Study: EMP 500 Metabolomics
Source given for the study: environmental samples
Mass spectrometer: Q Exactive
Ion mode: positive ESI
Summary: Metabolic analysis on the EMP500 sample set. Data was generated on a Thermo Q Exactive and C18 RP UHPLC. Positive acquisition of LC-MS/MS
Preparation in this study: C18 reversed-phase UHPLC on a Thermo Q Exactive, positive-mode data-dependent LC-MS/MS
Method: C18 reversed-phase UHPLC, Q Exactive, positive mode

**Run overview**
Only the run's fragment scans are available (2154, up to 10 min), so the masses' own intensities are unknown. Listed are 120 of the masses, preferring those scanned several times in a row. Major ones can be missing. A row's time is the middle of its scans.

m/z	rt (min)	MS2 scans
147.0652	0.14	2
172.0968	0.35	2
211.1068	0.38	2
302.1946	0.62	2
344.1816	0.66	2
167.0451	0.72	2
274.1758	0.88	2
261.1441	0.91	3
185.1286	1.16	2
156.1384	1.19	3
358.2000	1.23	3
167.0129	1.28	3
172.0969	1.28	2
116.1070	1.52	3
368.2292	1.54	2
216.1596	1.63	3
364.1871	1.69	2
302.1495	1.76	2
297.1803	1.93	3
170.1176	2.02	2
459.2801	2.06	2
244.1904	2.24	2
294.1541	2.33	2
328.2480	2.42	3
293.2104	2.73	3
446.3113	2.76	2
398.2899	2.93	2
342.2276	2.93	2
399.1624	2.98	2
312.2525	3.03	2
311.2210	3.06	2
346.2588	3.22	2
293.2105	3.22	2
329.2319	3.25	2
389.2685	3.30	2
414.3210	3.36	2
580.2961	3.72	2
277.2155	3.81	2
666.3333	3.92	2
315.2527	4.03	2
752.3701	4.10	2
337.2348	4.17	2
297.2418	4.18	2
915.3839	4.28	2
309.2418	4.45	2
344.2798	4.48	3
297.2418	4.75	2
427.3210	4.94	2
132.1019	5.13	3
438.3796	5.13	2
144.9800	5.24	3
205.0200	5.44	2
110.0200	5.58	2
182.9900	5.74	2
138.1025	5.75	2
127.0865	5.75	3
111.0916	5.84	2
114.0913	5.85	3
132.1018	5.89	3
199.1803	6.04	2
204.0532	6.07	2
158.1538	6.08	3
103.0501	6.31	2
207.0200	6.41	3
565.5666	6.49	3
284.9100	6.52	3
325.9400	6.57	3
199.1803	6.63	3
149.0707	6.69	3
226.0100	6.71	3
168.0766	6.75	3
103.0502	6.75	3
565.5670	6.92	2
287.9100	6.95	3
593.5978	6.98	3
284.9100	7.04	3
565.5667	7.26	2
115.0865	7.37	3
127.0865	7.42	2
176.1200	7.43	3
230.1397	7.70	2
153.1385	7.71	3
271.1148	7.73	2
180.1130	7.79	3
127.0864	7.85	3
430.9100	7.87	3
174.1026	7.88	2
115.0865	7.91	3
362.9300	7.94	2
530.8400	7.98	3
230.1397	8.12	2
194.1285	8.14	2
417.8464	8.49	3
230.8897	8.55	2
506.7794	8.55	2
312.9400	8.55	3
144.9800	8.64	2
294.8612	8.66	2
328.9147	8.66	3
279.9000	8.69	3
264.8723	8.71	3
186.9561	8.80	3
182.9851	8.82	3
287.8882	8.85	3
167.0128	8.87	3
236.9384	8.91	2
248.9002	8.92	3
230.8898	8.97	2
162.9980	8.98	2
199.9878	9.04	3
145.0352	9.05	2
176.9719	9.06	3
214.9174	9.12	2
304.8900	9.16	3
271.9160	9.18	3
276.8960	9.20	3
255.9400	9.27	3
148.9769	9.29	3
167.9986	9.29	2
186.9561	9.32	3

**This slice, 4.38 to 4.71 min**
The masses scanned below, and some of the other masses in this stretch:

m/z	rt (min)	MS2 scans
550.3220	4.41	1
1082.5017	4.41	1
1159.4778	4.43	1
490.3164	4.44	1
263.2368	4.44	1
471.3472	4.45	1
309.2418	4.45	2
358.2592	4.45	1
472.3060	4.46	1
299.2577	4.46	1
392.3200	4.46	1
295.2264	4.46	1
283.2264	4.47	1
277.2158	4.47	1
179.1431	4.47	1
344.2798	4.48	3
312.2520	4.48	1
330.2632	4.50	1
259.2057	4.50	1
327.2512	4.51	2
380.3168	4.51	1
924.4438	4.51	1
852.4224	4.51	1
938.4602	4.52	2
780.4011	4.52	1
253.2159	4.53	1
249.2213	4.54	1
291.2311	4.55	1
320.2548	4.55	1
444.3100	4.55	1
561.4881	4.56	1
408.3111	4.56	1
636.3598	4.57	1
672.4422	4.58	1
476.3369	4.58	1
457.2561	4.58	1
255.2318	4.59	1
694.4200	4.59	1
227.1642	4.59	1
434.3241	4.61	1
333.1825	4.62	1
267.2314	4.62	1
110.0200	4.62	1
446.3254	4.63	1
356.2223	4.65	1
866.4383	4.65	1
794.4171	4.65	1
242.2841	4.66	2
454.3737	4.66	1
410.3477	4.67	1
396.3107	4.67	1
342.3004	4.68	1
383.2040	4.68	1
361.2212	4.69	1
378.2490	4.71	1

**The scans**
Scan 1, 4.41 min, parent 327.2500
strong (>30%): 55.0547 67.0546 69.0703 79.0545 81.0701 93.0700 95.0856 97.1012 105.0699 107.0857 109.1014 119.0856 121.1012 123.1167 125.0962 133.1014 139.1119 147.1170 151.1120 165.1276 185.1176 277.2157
Tentative composition C17H36NaO4+. Another ion of the same compound would help confirm this. Estimated probability 0.78.
Peak formulas, by exact mass:
55.0547 = C4H7+
67.0546 = C5H7+
69.0703 = C5H9+
79.0545 = C6H7+
81.0701 = C6H9+
93.0700 = C7H9+
95.0856 = C7H11+
97.1012 = C7H13+
105.0699 = C8H9+
107.0857 = C8H11+
109.1014 = C8H13+
119.0856 = C9H11+
121.1012 = C9H13+
123.1167 = C9H15+
125.0962 = C8H13O+
133.1014 = C10H13+
139.1119 = C9H15O+
147.1170 = C11H15+
151.1120 = C10H15O+
165.1276 = C11H17O+

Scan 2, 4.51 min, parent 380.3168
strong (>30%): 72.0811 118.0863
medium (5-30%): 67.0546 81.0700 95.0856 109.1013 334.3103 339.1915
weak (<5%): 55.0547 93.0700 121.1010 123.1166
Likely formula C23H41NO3 ([M+H]+, ion C23H42NO3+). Estimated probability 0.96. Likely class: Carboxylic acids and derivatives.
Peak formulas, by exact mass:
55.0547 = C4H7+
67.0546 = C5H7+
72.0811 = C4H10N+
81.0700 = C6H9+
93.0700 = C7H9+
95.0856 = C7H11+
109.1013 = C8H13+
118.0863 = C5H12NO2+
121.1010 = C9H13+
123.1166 = C9H15+
334.3103 = C22H40NO+

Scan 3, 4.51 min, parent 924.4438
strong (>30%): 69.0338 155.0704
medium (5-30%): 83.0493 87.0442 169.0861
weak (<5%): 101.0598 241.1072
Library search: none. No confident formula. Small ions: 155.0704 C8H11O3+, 87.0442 C4H7O2+, 83.0493 C5H7O+, 69.0338 C4H5O+.

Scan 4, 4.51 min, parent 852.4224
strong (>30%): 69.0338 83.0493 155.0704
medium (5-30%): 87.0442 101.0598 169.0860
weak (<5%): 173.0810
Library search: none. No confident formula. Small ions: 155.0704 C8H11O3+, 101.0598 C5H9O2+, 87.0442 C4H7O2+, 83.0493 C5H7O+, 69.0338 C4H5O+.

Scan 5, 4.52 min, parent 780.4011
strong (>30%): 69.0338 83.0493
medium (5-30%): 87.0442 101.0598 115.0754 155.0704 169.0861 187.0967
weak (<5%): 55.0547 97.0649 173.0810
Likely formula C36H58O17 ([M+NH4]+, ion C36H62NO17+). Estimated probability 0.94. Likely class: Carboxylic acids and derivatives.
Peak formulas, by exact mass:
55.0547 = C4H7+
69.0338 = C4H5O+
83.0493 = C5H7O+
87.0442 = C4H7O2+
97.0649 = C6H9O+
101.0598 = C5H9O2+
115.0754 = C6H11O2+
155.0704 = C8H11O3+
169.0861 = C9H13O3+
173.0810 = C8H13O4+
187.0967 = C9H15O4+

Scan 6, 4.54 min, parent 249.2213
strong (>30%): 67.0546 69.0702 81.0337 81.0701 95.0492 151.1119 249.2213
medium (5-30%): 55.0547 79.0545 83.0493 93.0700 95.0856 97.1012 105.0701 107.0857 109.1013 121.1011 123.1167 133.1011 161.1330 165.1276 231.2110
Composition C17H29O+; not identified further. Estimated probability 0.98.
Peak formulas, by exact mass:
55.0547 = C4H7+
67.0546 = C5H7+
69.0702 = C5H9+
79.0545 = C6H7+
81.0337 = C5H5O+
81.0701 = C6H9+
83.0493 = C5H7O+
93.0700 = C7H9+
95.0492 = C6H7O+
95.0856 = C7H11+
97.1012 = C7H13+
105.0701 = C8H9+
107.0857 = C8H11+
109.1013 = C8H13+
121.1011 = C9H13+
123.1167 = C9H15+
133.1011 = C10H13+
151.1119 = C10H15O+
161.1330 = C12H17+
165.1276 = C11H17O+
231.2110 = C17H27+
249.2213 = C17H29O+ precursor

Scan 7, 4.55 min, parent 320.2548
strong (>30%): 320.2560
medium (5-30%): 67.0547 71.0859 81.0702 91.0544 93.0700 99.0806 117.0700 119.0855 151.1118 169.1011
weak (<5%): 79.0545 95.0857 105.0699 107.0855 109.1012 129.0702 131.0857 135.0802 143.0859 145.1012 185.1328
Tentative composition C18H35NNaO2+. Another ion of the same compound would help confirm this. Estimated probability 0.76.
Peak formulas, by exact mass:
67.0547 = C5H7+
71.0859 = C5H11+
79.0545 = C6H7+
81.0702 = C6H9+
91.0544 = C7H7+
93.0700 = C7H9+
95.0857 = C7H11+
99.0806 = C6H11O+
105.0699 = C8H9+
107.0855 = C8H11+
109.1012 = C8H13+
117.0700 = C9H9+
119.0855 = C9H11+
131.0857 = C10H11+
135.0802 = C9H11O+
145.1012 = C11H13+
151.1118 = C10H15O+
320.2560 = C18H35NNaO2+ precursor

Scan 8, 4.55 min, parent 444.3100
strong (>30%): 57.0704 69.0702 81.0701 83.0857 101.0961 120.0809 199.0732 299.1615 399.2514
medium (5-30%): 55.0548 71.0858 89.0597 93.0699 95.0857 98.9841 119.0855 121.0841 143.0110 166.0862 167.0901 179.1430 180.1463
Tentative composition C20H47NO7P+. This scan alone may not settle the call. Estimated probability 0.78.
Peak formulas, by exact mass:
55.0548 = C4H7+
57.0704 = C4H9+
69.0702 = C5H9+
71.0858 = C5H11+
81.0701 = C6H9+
83.0857 = C6H11+
89.0597 = C4H9O2+
93.0699 = C7H9+
95.0857 = C7H11+
98.9841 = H4O4P+
101.0961 = C6H13O+
119.0855 = C9H11+
143.0110 = C2H8O5P+
166.0862 = C9H12NO2+
179.1430 = C12H19O+
199.0732 = C6H16O5P+
299.1615 = C12H28O6P+
399.2514 = C18H40O7P+

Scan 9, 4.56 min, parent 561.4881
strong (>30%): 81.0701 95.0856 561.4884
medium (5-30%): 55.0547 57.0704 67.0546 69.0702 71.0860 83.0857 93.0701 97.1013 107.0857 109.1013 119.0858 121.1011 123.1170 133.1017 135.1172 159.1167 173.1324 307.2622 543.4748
Composition C36H65O4+; not identified further. Estimated probability 1.00.
Peak formulas, by exact mass:
55.0547 = C4H7+
57.0704 = C4H9+
67.0546 = C5H7+
69.0702 = C5H9+
71.0860 = C5H11+
81.0701 = C6H9+
83.0857 = C6H11+
93.0701 = C7H9+
95.0856 = C7H11+
97.1013 = C7H13+
107.0857 = C8H11+
109.1013 = C8H13+
119.0858 = C9H11+
121.1011 = C9H13+
123.1170 = C9H15+
133.1017 = C10H13+
135.1172 = C10H15+
159.1167 = C12H15+
173.1324 = C13H17+
307.2622 = C20H35O2+
543.4748 = C36H63O3+
561.4884 = C36H65O4+ precursor

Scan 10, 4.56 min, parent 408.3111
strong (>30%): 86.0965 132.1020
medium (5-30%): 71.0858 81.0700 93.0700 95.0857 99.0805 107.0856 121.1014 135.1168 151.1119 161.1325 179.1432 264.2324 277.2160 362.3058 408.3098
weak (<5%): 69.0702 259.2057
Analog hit: FA 16:2 amide of leucine | [M+H]+ | delta +42.0106 | +C2H2O. 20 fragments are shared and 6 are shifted. So [M+H]+ of C24H41NO4. The scaffold is a hypothesis.
Peak formulas, by exact mass:
69.0702 = C5H9+
71.0858 = C5H11+
81.0700 = C6H9+
86.0965 = C5H12N+
93.0700 = C7H9+
95.0857 = C7H11+
99.0805 = C6H11O+
107.0856 = C8H11+
121.1014 = C9H13+
132.1020 = C6H14NO2+
135.1168 = C10H15+
151.1119 = C10H15O+
161.1325 = C12H17+
179.1432 = C12H19O+
259.2057 = C18H27O+
264.2324 = C17H30NO+
277.2160 = C18H29O2+
362.3058 = C23H40NO2+
408.3098 = C24H42NO4+ precursor

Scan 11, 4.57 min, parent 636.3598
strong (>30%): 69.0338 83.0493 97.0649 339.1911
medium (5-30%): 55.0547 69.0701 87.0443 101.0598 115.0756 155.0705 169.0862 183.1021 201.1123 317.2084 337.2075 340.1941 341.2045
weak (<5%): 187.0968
Likely formula C30H50O13 ([M+NH4]+, ion C30H54NO13+). This scan alone may not settle the call. Estimated probability 0.72.
Peak formulas, by exact mass:
55.0547 = C4H7+
69.0338 = C4H5O+
69.0701 = C5H9+
83.0493 = C5H7O+
87.0443 = C4H7O2+
97.0649 = C6H9O+
101.0598 = C5H9O2+
115.0756 = C6H11O2+
155.0705 = C8H11O3+
169.0862 = C9H13O3+
183.1021 = C10H15O3+
187.0968 = C9H15O4+
201.1123 = C10H17O4+

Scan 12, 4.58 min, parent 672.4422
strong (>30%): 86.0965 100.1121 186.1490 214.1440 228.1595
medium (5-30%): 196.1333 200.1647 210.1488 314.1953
Likely formula C34H61N3O10 ([M+H]+, ion C34H62N3O10+). Estimated probability 0.78. Likely class: Peptidomimetics.
Peak formulas, by exact mass:
86.0965 = C5H12N+
100.1121 = C6H14N+
186.1490 = C10H20NO2+
196.1333 = C11H18NO2+
200.1647 = C11H22NO2+
210.1488 = C12H20NO2+
214.1440 = C11H20NO3+
228.1595 = C12H22NO3+
314.1953 = C16H28NO5+
Ranked candidates for C34H61N3O10 [M+H]+:
CCC(C)C(C(=O)OC(C(=O)N(C)C(C(=O)OC(C(=O)N(C)C(C(=O)O)C(C)C)C(C)C)C(C)C)C(C)C)N(C)C(=O)C(O)C(C)C (in silico): 9%
CC(C)CC(C(=O)OC(C(=O)N(C)C(C(=O)O)C(C)C)C(C)C)N(C)C(=O)C(OC(=O)C(C(C)C)N(C)C(=O)C(O)C(C)C)C(C)C (in silico): 6%
none of these: 85%

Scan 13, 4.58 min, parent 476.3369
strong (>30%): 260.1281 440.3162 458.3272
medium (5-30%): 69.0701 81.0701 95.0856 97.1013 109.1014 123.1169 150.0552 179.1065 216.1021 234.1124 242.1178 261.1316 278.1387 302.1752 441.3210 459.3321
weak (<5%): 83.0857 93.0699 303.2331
Composition C28H46NO5+; not identified further. Estimated probability 0.99.
Peak formulas, by exact mass:
69.0701 = C5H9+
81.0701 = C6H9+
83.0857 = C6H11+
93.0699 = C7H9+
95.0856 = C7H11+
97.1013 = C7H13+
109.1014 = C8H13+
123.1169 = C9H15+
150.0552 = C8H8NO2+
179.1065 = C11H15O2+
216.1021 = C13H14NO2+
234.1124 = C13H16NO3+
242.1178 = C15H16NO2+
260.1281 = C15H18NO3+
278.1387 = C15H20NO4+
302.1752 = C18H24NO3+
303.2331 = C20H31O2+
440.3162 = C28H42NO3+
458.3272 = C28H44NO4+

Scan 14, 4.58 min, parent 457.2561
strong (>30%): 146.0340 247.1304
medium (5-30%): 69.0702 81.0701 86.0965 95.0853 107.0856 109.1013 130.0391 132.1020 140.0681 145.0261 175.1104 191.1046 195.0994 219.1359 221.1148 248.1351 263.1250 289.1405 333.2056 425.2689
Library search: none. No confident formula. Small ions: 132.1020 C6H14NO2+, 109.1013 C8H13+, 107.0856 C8H11+, 95.0853 C7H11+, 86.0965 C5H12N+, 81.0701 C6H9+, 69.0702 C5H9+.

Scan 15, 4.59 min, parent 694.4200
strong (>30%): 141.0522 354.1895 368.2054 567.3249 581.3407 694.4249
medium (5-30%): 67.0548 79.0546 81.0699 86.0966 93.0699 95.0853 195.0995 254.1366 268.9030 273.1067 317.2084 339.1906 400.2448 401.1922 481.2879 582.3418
Tentative composition C34H61N3NaO10+. Estimated probability 0.87. Likely class: Peptidomimetics. Another ion of the same compound would help confirm this.
Peak formulas, by exact mass:
67.0548 = C5H7+
79.0546 = C6H7+
81.0699 = C6H9+
86.0966 = C5H12N+
93.0699 = C7H9+
95.0853 = C7H11+
141.0522 = C5H10NaO3+
195.0995 = C9H16NaO3+
254.1366 = C11H21NNaO4+
273.1067 = C9H18N2NaO6+
481.2879 = C23H42N2NaO7+
694.4249 = C34H61N3NaO10+ precursor

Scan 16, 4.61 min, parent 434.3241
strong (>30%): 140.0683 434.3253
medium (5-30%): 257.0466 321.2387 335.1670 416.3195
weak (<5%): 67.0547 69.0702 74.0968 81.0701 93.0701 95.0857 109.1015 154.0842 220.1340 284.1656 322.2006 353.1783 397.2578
Tentative composition C24H45NNaO4+. This scan alone may not settle the call. Estimated probability 0.69.
Peak formulas, by exact mass:
67.0547 = C5H7+
69.0702 = C5H9+
74.0968 = C4H12N+
81.0701 = C6H9+
93.0701 = C7H9+
95.0857 = C7H11+
109.1015 = C8H13+
140.0683 = C5H11NNaO2+
154.0842 = C6H13NNaO2+
220.1340 = C13H18NO2+
321.2387 = C18H34NaO3+
322.2006 = C16H29NNaO4+
434.3253 = C24H45NNaO4+ precursor

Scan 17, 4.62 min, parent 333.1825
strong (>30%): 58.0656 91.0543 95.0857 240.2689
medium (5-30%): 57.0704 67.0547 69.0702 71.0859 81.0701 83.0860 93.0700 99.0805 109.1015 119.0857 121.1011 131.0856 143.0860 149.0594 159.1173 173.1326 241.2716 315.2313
Tentative composition C18H30KO3+. Another ion of the same compound would help confirm this. Estimated probability 0.71.
Peak formulas, by exact mass:
57.0704 = C4H9+
67.0547 = C5H7+
69.0702 = C5H9+
71.0859 = C5H11+
81.0701 = C6H9+
83.0860 = C6H11+
91.0543 = C7H7+
93.0700 = C7H9+
95.0857 = C7H11+
99.0805 = C6H11O+
109.1015 = C8H13+
119.0857 = C9H11+
121.1011 = C9H13+
131.0856 = C10H11+
143.0860 = C11H11+
149.0594 = C9H9O2+
159.1173 = C12H15+
173.1326 = C13H17+

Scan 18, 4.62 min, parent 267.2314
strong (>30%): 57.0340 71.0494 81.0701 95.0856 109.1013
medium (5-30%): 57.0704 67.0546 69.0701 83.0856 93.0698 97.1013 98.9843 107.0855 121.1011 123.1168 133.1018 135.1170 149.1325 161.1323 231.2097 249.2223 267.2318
Composition C17H31O2+; not identified further. Estimated probability 1.00.
Peak formulas, by exact mass:
57.0340 = C3H5O+
57.0704 = C4H9+
67.0546 = C5H7+
69.0701 = C5H9+
71.0494 = C4H7O+
81.0701 = C6H9+
83.0856 = C6H11+
93.0698 = C7H9+
95.0856 = C7H11+
97.1013 = C7H13+
107.0855 = C8H11+
109.1013 = C8H13+
121.1011 = C9H13+
123.1168 = C9H15+
133.1018 = C10H13+
135.1170 = C10H15+
149.1325 = C11H17+
231.2097 = C17H27+
249.2223 = C17H29O+
267.2318 = C17H31O2+ precursor

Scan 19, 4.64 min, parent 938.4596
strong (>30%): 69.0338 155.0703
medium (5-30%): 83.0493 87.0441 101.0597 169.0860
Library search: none. No confident formula. Small ions: 155.0703 C8H11O3+, 87.0441 C4H7O2+, 83.0493 C5H7O+, 69.0338 C4H5O+.

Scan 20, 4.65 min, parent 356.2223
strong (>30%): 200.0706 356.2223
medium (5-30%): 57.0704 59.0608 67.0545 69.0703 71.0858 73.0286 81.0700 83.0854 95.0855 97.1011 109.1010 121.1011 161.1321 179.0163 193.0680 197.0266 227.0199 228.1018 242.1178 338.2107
Composition C22H30NO3+; not identified further. Estimated probability 1.00. Likely class: Pyridines and derivatives.
Peak formulas, by exact mass:
57.0704 = C4H9+
67.0545 = C5H7+
69.0703 = C5H9+
71.0858 = C5H11+
73.0286 = C3H5O2+
81.0700 = C6H9+
83.0854 = C6H11+
95.0855 = C7H11+
97.1011 = C7H13+
109.1010 = C8H13+
121.1011 = C9H13+
161.1321 = C12H17+
200.0706 = C12H10NO2+
228.1018 = C14H14NO2+
242.1178 = C15H16NO2+
338.2107 = C22H28NO2+
356.2223 = C22H30NO3+ precursor

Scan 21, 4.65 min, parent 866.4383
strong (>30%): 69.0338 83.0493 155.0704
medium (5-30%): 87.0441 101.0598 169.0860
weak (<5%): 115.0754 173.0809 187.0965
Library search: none. No confident formula. Small ions: 155.0704 C8H11O3+, 101.0598 C5H9O2+, 87.0441 C4H7O2+, 83.0493 C5H7O+, 69.0338 C4H5O+.

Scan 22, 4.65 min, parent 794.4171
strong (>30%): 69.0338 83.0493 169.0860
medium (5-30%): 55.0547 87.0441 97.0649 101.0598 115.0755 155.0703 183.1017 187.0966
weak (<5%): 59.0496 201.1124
Likely formula C37H60O17 ([M+NH4]+, ion C37H64NO17+). Estimated probability 0.96. Likely class: Carboxylic acids and derivatives.
Peak formulas, by exact mass:
55.0547 = C4H7+
59.0496 = C3H7O+
69.0338 = C4H5O+
83.0493 = C5H7O+
87.0441 = C4H7O2+
97.0649 = C6H9O+
101.0598 = C5H9O2+
115.0755 = C6H11O2+
155.0703 = C8H11O3+
169.0860 = C9H13O3+
183.1017 = C10H15O3+
187.0966 = C9H15O4+
201.1124 = C10H17O4+

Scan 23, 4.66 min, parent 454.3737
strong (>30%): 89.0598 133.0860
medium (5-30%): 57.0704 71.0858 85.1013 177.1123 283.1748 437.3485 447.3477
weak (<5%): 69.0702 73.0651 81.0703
Tentatively CCCCCCCCCCCOCCOCCOCCOCCOCCOCCO or a related isomer (C23H48O7, [M+NH4]+). Estimated probability 0.66. Likely class: Organooxygen compounds.
Peak formulas, by exact mass:
57.0704 = C4H9+
69.0702 = C5H9+
71.0858 = C5H11+
73.0651 = C4H9O+
81.0703 = C6H9+
85.1013 = C6H13+
89.0598 = C4H9O2+
133.0860 = C6H13O3+
177.1123 = C8H17O4+
283.1748 = C12H27O7+
437.3485 = C23H49O7+

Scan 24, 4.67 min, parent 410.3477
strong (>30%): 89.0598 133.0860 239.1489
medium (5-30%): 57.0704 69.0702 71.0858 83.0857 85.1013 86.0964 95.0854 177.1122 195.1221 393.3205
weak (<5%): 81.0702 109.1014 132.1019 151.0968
Tentatively 2-[2-[2-[2-(2-undecoxyethoxy)ethoxy]ethoxy]ethoxy]ethanol, CCCCCCCCCCCOCCOCCOCCOCCOCCO or a related isomer (C21H44O6, [M+NH4]+). Estimated probability 0.55. Likely class: Organooxygen compounds.
Peak formulas, by exact mass:
57.0704 = C4H9+
69.0702 = C5H9+
71.0858 = C5H11+
81.0702 = C6H9+
83.0857 = C6H11+
85.1013 = C6H13+
95.0854 = C7H11+
109.1014 = C8H13+
151.0968 = C6H15O4+
195.1221 = C8H19O5+
239.1489 = C10H23O6+
393.3205 = C21H45O6+

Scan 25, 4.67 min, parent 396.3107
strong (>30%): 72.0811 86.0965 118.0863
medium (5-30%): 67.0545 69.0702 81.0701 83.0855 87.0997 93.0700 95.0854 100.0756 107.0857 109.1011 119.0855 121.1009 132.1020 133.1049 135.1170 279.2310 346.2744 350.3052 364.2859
Level 3: related to FA 18:3 amide of norvaline, with +H2O (+18.0106 Da). 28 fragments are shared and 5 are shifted. Ion formula C23H42NO4+. Reads as water added: a hydrated form, or a less dehydrated ion of the same compound. Treat the relationship as a lead only.
Peak formulas, by exact mass:
67.0545 = C5H7+
69.0702 = C5H9+
72.0811 = C4H10N+
81.0701 = C6H9+
83.0855 = C6H11+
93.0700 = C7H9+
95.0854 = C7H11+
100.0756 = C5H10NO+
107.0857 = C8H11+
109.1011 = C8H13+
118.0863 = C5H12NO2+
119.0855 = C9H11+
121.1009 = C9H13+
135.1170 = C10H15+
279.2310 = C18H31O2+
350.3052 = C22H40NO2+

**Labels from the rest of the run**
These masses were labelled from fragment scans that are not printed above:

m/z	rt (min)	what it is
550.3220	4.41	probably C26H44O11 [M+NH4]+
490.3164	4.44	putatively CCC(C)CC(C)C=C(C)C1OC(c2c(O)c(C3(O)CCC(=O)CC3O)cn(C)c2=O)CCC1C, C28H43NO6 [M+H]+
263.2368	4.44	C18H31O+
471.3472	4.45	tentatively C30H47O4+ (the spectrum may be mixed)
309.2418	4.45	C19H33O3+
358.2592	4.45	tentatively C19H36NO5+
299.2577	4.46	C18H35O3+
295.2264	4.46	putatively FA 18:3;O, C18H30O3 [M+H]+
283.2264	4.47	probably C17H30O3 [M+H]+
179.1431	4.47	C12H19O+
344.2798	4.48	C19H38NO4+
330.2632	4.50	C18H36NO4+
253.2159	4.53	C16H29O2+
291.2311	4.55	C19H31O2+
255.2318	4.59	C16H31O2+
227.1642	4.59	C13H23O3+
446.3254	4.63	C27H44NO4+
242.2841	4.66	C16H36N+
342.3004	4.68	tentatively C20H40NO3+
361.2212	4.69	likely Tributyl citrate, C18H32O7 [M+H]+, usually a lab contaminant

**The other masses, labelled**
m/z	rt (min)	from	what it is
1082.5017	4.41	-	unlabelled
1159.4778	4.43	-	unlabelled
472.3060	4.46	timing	probably [M+H-H2O]+ of the molecule that gives 490.3164 (C28H43NO6)
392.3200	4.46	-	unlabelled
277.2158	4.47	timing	probably [M+H-H2O]+ of the molecule that gives 295.2264 (putatively FA 18:3;O)
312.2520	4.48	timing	probably [M+NH4]+ of the molecule that gives 295.2264 (putatively FA 18:3;O)
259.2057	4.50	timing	probably [M+H-2H2O]+ of the molecule that gives 295.2264 (putatively FA 18:3;O)
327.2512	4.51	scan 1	tentatively C17H36NaO4+
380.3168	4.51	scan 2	probably C23H41NO3 [M+H]+
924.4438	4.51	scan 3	unlabelled
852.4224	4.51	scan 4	unlabelled
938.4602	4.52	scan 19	unlabelled
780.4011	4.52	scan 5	probably C36H58O17 [M+NH4]+
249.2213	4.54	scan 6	C17H29O+
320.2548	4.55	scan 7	tentatively C18H35NNaO2+
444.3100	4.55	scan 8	tentatively C20H47NO7P+
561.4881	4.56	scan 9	C36H65O4+
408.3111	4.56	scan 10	probably C24H41NO4 [M+H]+
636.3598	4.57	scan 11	probably C30H50O13 [M+NH4]+
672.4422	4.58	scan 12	probably C34H61N3O10 [M+H]+
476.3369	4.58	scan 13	C28H46NO5+
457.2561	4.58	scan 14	unlabelled
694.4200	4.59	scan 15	tentatively C34H61N3NaO10+
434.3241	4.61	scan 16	tentatively C24H45NNaO4+
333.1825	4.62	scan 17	tentatively C18H30KO3+
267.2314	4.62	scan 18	C17H31O2+
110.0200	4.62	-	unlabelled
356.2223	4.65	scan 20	C22H30NO3+
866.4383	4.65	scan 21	unlabelled
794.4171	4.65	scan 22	probably C37H60O17 [M+NH4]+
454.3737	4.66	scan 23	tentatively CCCCCCCCCCCOCCOCCOCCOCCOCCOCCO or an isomer, C23H48O7 [M+NH4]+, usually a lab contaminant
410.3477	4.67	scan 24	tentatively 2-[2-[2-[2-(2-undecoxyethoxy)ethoxy]ethoxy]ethoxy]ethanol or an isomer, C21H44O6 [M+NH4]+, usually a lab contaminant
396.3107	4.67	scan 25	C23H42NO4+
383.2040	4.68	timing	probably [M+Na]+ of the molecule that gives 361.2212 (likely Tributyl citrate), usually a lab contaminant
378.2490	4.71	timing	probably [M+NH4]+ of the molecule that gives 361.2212 (likely Tributyl citrate), usually a lab contaminant

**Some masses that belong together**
- At 4.44 min, 2 masses probably come from one molecule, putatively CCC(C)CC(C)C=C(C)C1OC(c2c(O)c(C3(O)CCC(=O)CC3O)cn(C)c2=O)CCC1C (C28H43NO6): 490.3164 [M+H]+ and 472.3060 [M+H-H2O]+.
- At 4.46 min, 4 masses probably come from one molecule, putatively FA 18:3;O (C18H30O3): 295.2264 [M+H]+, 312.2520 [M+NH4]+, 277.2158 [M+H-H2O]+ and 259.2057 [M+H-2H2O]+.
- At 4.69 min, 3 masses probably come from one molecule, likely Tributyl citrate (C18H32O7), usually a lab contaminant: 361.2212 [M+H]+, 383.2040 [M+Na]+ and 378.2490 [M+NH4]+.